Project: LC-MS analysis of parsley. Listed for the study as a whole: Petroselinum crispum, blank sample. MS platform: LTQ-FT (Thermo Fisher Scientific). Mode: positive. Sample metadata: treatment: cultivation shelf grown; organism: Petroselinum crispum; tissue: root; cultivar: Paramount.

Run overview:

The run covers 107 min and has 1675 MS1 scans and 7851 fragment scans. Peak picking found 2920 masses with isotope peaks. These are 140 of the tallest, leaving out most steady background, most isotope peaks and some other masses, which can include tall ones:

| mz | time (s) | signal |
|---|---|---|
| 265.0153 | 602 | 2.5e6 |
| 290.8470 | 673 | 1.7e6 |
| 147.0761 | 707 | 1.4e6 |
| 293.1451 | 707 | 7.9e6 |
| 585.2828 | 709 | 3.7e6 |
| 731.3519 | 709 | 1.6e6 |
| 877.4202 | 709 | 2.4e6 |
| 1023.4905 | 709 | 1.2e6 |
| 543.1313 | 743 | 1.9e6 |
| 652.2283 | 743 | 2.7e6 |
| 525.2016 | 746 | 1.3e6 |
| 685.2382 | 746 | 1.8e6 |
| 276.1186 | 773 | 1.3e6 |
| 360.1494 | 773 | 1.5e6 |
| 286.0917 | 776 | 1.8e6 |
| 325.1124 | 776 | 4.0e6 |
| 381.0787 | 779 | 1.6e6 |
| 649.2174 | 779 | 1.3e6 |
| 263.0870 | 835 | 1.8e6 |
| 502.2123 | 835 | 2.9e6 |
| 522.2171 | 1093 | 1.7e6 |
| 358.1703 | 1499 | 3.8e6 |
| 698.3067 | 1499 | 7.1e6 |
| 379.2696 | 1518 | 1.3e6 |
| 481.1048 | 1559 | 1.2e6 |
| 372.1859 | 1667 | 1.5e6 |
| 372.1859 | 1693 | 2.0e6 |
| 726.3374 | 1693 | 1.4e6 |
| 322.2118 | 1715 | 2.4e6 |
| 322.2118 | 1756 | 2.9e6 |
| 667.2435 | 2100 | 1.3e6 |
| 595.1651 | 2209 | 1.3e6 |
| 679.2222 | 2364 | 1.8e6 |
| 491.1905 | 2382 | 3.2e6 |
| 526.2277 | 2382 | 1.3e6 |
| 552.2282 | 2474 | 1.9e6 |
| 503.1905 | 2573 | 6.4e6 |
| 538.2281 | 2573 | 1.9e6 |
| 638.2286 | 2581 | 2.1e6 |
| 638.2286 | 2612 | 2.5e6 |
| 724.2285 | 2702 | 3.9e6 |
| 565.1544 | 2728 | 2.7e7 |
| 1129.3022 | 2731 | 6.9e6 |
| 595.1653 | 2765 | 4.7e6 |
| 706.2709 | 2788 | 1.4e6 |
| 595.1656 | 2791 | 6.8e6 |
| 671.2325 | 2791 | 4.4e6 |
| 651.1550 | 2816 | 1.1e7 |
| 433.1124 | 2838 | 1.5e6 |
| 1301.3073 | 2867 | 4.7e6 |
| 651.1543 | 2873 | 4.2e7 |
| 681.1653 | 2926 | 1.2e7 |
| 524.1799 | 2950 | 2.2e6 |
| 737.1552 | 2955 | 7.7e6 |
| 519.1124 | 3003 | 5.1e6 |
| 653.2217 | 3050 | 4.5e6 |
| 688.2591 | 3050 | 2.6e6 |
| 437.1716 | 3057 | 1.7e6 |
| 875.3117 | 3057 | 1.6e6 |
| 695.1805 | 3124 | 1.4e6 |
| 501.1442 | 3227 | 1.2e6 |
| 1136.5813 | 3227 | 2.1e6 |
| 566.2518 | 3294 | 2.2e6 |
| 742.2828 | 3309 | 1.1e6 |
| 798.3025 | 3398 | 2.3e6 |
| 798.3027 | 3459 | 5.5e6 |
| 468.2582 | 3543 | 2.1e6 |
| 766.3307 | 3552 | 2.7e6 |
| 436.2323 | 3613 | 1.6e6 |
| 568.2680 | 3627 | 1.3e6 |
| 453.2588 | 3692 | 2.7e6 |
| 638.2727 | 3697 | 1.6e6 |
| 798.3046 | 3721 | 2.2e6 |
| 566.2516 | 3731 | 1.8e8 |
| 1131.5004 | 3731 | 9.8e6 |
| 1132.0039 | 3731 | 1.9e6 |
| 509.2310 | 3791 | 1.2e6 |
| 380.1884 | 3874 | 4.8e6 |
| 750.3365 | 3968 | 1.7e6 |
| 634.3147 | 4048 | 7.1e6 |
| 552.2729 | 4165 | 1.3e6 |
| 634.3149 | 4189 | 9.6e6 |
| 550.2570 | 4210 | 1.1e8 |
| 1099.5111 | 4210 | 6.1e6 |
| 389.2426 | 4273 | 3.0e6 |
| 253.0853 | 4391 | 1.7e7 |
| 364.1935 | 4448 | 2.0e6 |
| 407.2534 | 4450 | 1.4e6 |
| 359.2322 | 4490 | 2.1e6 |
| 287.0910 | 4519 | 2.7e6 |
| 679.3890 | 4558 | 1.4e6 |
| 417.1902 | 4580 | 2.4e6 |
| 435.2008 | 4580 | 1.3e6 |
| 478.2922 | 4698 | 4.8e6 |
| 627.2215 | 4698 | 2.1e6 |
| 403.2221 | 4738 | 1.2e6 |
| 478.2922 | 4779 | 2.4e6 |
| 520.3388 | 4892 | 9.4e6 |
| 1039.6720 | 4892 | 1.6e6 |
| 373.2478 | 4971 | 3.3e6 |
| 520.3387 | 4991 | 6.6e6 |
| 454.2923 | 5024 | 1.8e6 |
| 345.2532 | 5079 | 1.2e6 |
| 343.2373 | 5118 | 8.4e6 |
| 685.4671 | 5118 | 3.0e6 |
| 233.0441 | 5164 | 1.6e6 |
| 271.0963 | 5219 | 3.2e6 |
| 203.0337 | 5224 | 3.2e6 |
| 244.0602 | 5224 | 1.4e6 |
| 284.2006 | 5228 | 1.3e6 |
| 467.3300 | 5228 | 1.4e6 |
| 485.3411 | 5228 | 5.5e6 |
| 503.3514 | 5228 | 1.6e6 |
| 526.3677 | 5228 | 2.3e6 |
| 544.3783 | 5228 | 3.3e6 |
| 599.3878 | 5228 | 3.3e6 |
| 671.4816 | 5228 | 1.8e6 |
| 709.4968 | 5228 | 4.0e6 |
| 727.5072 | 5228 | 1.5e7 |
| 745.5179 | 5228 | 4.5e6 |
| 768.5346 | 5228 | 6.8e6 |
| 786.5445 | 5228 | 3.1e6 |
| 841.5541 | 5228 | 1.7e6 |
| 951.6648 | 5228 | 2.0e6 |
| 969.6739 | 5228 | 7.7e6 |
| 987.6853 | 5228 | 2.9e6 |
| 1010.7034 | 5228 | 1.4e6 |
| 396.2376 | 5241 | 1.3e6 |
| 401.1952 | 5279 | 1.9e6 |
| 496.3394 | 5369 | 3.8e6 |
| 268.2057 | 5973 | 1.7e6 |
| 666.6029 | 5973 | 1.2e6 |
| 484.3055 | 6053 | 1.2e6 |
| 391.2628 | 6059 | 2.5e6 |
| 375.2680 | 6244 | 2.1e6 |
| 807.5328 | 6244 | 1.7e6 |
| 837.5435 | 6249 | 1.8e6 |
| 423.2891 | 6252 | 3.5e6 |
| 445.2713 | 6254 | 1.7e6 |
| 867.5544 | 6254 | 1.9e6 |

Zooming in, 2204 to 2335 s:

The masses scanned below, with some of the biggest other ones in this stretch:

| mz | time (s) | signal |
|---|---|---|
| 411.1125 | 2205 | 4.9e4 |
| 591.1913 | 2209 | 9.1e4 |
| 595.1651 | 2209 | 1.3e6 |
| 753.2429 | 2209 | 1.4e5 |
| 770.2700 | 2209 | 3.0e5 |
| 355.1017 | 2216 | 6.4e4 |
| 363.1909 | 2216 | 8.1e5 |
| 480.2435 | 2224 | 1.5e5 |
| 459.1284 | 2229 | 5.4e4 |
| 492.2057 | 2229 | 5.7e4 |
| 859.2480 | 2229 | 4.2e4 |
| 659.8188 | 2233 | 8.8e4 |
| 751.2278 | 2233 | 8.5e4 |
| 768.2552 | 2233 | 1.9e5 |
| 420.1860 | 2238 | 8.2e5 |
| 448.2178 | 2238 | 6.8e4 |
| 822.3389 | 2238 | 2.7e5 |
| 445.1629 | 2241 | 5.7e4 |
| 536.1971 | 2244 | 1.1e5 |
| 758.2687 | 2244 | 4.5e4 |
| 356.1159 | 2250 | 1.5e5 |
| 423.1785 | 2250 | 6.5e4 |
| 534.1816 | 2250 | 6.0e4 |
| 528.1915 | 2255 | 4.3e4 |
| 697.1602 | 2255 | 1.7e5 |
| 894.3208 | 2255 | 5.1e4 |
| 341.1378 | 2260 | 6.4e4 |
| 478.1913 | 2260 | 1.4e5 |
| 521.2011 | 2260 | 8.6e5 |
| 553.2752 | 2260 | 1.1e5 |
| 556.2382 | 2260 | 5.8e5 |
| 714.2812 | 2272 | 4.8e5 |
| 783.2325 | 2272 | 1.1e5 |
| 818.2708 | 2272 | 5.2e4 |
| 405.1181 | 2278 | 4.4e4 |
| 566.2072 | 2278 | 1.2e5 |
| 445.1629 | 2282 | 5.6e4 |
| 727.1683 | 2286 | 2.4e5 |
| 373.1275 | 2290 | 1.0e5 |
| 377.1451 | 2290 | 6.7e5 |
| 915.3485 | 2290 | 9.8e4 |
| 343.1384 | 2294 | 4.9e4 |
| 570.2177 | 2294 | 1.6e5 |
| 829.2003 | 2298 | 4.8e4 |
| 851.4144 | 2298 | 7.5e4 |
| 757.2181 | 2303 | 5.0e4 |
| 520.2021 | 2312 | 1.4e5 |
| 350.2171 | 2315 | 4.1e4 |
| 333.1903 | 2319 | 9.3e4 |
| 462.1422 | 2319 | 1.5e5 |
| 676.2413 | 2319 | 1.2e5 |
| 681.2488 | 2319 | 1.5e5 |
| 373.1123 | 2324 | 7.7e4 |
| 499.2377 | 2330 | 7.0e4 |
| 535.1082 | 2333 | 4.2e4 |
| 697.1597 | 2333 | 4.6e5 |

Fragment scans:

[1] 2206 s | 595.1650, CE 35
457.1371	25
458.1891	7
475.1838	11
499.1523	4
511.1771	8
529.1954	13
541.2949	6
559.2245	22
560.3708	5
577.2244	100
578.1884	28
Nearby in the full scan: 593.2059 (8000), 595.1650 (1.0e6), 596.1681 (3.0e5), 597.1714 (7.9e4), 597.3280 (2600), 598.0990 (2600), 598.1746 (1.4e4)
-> Ion formula probably C27H31O15+. This scan alone may not settle the call. Much of the strong signal is not assigned to this ion.

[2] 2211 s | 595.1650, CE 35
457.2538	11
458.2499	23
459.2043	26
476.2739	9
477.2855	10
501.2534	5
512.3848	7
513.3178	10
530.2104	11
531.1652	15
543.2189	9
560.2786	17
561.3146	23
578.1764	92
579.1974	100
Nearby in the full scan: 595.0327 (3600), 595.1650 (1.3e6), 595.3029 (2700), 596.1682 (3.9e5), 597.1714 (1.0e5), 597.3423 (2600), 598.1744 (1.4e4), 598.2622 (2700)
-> Ion formula probably C27H31O15+. Much of the strong signal is not assigned to this ion.

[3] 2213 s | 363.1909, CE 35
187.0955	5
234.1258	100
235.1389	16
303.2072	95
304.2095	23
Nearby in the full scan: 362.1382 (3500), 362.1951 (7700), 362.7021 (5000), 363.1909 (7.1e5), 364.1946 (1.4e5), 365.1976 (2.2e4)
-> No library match. Candidate ion formulas, none certain: C19H27N2O5+, score 0.51. Top candidate: [M+H]+ of C19H26N2O5.

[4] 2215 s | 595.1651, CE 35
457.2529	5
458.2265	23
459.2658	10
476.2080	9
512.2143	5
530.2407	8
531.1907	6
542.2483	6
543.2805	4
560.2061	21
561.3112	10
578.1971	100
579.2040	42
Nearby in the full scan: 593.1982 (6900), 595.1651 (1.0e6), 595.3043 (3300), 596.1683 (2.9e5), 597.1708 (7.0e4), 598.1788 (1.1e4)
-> Ion formula probably C27H31O15+. This scan alone may not settle the call. Much of the strong signal is not assigned to this ion.

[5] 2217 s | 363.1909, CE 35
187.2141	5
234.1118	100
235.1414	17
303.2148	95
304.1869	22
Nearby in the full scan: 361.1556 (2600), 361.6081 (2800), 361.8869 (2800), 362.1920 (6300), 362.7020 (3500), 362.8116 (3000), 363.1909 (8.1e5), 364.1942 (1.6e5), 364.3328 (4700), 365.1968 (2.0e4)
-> Ion formula probably C19H27N2O5+. Much of the strong signal is not assigned to this ion.

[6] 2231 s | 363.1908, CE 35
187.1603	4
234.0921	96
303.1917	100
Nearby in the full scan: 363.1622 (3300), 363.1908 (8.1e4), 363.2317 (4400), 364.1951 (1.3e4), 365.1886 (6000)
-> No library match. Candidate ion formulas, none certain: C19H27N2O5+, score 0.58. Top candidate: [M+H]+ of C19H26N2O5.

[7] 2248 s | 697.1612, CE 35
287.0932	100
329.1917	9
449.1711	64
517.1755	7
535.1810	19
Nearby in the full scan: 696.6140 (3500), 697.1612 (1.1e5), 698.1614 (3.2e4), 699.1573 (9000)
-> Ion formula probably C30H33O19+. This scan alone may not settle the call.

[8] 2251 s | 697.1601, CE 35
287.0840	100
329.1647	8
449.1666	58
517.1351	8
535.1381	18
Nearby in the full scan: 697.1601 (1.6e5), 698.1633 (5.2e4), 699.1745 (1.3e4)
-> Ion formula probably C30H33O19+. This scan alone may not settle the call.

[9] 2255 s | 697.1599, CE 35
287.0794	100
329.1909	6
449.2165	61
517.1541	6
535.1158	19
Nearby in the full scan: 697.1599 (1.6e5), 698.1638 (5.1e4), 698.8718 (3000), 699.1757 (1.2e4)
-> Composition C30H33O19+; not identified further. This scan alone may not settle the call. Much of the strong signal is not assigned to this ion.

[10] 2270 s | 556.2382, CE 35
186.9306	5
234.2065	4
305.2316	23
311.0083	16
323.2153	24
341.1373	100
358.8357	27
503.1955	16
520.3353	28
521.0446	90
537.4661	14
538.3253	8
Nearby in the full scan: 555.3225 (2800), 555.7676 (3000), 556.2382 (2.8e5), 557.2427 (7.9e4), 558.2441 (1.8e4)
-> Ion formula probably C26H38NO12+. Much of the strong signal is not assigned to this ion.

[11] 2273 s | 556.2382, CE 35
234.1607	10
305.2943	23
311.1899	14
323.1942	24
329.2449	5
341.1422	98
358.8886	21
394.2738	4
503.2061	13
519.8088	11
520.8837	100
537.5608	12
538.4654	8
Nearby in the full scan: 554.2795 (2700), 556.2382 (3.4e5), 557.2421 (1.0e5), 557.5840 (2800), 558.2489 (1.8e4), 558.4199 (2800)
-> Ion formula probably C26H38NO12+. Much of the strong signal is not assigned to this ion.

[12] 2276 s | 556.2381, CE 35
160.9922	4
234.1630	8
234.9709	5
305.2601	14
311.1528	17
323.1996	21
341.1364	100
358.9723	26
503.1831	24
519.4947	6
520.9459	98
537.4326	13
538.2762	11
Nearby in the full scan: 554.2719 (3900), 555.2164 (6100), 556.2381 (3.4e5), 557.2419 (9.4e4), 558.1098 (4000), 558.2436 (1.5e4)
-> Ion formula probably C26H38NO12+. Much of the strong signal is not assigned to this ion.

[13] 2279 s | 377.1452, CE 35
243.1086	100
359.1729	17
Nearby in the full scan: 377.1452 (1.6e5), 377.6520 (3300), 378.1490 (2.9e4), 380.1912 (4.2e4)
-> Ion formula probably C17H21N4O6+.
Peak formulas, by exact mass: 243.1086 C9H15N4O4+

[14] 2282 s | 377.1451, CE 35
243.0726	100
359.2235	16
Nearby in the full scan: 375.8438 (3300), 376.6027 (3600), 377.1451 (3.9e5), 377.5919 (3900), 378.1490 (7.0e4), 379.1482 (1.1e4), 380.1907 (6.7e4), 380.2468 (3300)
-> [M+H]+ of C17H20N4O6; best candidate, uncertain: Riboflavin, Cc1cc2nc3c(=O)[nH]c(=O)nc-3n(CC(O)C(O)C(O)CO)c2cc1C. This scan alone may not settle the call.
Chance of each structure for C17H20N4O6 [M+H]+: Riboflavin, Cc1cc2nc3c(=O)[nH]c(=O)nc-3n(CC(O)C(O)C(O)CO)c2cc1C 60% | not listed 40%
Peak formulas, by exact mass: 243.0726 C8H11N4O5+

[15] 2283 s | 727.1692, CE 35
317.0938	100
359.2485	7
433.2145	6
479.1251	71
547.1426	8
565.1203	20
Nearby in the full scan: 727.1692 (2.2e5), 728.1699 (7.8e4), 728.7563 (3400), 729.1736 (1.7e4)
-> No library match. Candidate ion formulas, none certain: C35H37O13P2+, score 0.30.

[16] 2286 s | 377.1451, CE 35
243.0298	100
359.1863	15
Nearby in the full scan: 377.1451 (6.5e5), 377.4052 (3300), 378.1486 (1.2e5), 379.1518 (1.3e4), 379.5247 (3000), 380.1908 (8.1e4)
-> [M+H]+ of C17H20N4O6; best candidate, uncertain: Riboflavin, Cc1cc2nc3c(=O)[nH]c(=O)nc-3n(CC(O)C(O)C(O)CO)c2cc1C. This scan alone may not settle the call.
Chance of each structure for C17H20N4O6 [M+H]+: Riboflavin, Cc1cc2nc3c(=O)[nH]c(=O)nc-3n(CC(O)C(O)C(O)CO)c2cc1C 60% | not listed 40%
Peak formulas, by exact mass: 243.0298 C13H7O5+

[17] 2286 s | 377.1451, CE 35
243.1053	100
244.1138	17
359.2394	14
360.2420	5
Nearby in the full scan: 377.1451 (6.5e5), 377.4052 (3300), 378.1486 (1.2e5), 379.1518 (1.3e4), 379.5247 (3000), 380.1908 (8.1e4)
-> Ion formula probably C17H21N4O6+. This scan alone may not settle the call. Much of the strong signal is not assigned to this ion.

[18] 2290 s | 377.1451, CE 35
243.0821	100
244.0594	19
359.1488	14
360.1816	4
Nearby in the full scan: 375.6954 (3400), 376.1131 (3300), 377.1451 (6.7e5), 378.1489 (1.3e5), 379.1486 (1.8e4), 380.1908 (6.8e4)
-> Likely Riboflavin, Cc1cc2nc3c(=O)[nH]c(=O)nc-3n(CC(O)C(O)C(O)CO)c2cc1C (C17H20N4O6, [M+H]+). Much of the strong signal is not assigned to this ion.

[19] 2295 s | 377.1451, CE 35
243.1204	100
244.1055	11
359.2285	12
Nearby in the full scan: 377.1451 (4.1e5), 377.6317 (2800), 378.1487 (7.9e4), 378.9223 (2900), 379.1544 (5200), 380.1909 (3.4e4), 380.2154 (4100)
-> Ion formula probably C17H21N4O6+. This scan alone may not settle the call.
Chance of each structure for C17H20N4O6 [M+H]+: Riboflavin, Cc1cc2nc3c(=O)[nH]c(=O)nc-3n(CC(O)C(O)C(O)CO)c2cc1C 21% | not listed 79%
Peak formulas, by exact mass: 243.1204 C10H17N3O4+• | 244.1055 C10H16N2O5+•

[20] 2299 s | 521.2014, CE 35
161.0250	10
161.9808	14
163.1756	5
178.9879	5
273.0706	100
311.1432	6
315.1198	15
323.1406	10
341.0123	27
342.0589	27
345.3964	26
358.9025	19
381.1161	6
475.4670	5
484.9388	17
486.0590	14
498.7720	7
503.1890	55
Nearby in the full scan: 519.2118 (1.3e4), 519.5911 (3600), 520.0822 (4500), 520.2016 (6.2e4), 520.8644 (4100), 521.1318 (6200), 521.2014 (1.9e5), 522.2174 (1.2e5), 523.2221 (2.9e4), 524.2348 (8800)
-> Ion formula probably C26H33O11+.
Peak formulas, by exact mass: 311.1432 C23H19O+ | 342.0589 C14H14O10+• | 503.1890 C26H31O10+ loss of H2O

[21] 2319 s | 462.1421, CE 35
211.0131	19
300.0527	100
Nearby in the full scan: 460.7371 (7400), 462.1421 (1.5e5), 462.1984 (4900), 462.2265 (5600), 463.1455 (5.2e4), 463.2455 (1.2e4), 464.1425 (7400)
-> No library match. Candidate ion formulas, none certain: C26H21N3NaO4+, score 0.18.

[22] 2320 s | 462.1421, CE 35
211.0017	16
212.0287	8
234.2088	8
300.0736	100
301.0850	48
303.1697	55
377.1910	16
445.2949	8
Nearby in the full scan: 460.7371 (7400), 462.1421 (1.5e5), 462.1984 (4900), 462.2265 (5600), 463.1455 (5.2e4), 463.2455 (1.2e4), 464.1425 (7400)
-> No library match. Candidate ion formulas, none certain: C21H27F2KN3O2S+, score 0.16.

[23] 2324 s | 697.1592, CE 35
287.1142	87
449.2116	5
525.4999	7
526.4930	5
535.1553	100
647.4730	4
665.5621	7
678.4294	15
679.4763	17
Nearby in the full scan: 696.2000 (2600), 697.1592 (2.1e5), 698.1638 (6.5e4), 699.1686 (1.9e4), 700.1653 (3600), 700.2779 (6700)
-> Ion formula probably C30H33O19+. This scan alone may not settle the call.

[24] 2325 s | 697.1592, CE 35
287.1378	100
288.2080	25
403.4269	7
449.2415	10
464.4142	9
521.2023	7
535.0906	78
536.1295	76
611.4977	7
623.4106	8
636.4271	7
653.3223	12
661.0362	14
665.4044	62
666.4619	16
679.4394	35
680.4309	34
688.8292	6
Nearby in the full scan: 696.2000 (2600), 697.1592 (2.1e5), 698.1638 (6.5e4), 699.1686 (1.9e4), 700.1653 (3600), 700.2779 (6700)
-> Ion formula probably C30H33O19+. This scan alone may not settle the call. Much of the strong signal is not assigned to this ion.

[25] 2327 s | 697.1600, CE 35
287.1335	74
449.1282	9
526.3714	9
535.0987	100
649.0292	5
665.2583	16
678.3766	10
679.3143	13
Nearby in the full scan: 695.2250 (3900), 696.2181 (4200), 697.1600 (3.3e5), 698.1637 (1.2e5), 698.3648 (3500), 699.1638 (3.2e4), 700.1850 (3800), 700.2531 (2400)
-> Ion formula probably C30H33O19+. This scan alone may not settle the call. Much of the strong signal is not assigned to this ion.

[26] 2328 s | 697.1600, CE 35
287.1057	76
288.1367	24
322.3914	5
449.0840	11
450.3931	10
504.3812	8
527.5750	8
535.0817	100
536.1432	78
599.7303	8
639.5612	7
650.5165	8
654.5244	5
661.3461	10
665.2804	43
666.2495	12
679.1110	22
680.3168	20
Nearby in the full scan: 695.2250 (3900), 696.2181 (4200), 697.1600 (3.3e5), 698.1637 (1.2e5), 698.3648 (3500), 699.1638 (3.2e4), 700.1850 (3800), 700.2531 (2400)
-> Ion formula probably C30H33O19+. This scan alone may not settle the call. Much of the strong signal is not assigned to this ion.

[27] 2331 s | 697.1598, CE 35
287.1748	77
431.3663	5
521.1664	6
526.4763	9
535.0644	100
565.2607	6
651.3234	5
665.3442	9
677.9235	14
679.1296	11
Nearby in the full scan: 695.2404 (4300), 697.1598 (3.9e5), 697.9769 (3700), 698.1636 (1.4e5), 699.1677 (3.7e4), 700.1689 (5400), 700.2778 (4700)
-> Ion formula probably C30H33O19+. This scan alone may not settle the call. Much of the strong signal is not assigned to this ion.

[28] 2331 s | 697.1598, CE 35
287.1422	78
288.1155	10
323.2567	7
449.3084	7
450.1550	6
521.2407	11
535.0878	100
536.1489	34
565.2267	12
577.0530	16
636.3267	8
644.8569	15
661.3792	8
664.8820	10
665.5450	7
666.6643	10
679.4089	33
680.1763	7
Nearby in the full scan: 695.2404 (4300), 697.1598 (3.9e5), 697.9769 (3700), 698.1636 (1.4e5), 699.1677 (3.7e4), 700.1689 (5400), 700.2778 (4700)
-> Ion formula probably C30H33O19+. This scan alone may not settle the call.
Peak formulas, by exact mass: 287.1422 C21H19O+ | 288.1155 C20H16O2+• | 535.0878 C27H19O12+

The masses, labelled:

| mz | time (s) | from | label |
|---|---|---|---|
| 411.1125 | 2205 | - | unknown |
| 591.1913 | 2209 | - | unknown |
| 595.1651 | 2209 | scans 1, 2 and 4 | tentatively C27H31O15+ (the spectrum may be mixed) |
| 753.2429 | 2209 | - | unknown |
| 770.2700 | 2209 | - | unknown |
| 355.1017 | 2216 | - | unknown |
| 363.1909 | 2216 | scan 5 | tentatively C19H27N2O5+ (the spectrum may be mixed) |
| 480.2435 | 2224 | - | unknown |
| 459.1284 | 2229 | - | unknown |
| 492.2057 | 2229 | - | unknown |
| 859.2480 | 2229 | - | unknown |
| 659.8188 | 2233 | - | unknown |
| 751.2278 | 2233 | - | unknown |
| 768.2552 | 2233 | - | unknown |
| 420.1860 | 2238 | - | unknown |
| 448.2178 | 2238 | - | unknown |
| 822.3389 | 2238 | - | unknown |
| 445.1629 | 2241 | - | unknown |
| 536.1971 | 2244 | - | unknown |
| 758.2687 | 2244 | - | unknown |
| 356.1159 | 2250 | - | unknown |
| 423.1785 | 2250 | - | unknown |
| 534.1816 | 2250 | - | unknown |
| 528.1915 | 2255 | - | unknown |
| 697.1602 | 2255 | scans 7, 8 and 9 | tentatively C30H33O19+ |
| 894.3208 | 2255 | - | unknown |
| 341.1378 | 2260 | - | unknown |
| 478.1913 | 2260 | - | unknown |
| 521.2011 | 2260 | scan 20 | tentatively C26H33O11+ |
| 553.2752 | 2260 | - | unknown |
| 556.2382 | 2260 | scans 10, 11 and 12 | tentatively C26H38NO12+ (the spectrum may be mixed) |
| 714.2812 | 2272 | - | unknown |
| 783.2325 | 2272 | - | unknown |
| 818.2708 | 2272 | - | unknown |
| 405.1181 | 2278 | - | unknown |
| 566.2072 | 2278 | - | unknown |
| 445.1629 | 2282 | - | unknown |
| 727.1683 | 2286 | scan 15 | unknown |
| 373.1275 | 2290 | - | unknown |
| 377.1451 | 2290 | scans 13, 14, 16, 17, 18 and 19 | likely Riboflavin, C17H20N4O6 [M+H]+ (the spectrum may be mixed) |
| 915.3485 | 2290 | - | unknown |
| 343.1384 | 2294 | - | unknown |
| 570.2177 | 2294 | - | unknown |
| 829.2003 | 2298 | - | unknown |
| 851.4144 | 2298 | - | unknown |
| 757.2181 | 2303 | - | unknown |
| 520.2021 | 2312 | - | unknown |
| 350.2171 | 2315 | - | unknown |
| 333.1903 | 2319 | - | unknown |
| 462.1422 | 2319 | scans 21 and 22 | unknown |
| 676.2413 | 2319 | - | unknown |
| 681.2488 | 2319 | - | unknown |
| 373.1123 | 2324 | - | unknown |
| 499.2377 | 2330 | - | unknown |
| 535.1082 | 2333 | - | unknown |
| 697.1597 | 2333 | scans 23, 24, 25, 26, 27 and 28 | tentatively C30H33O19+ |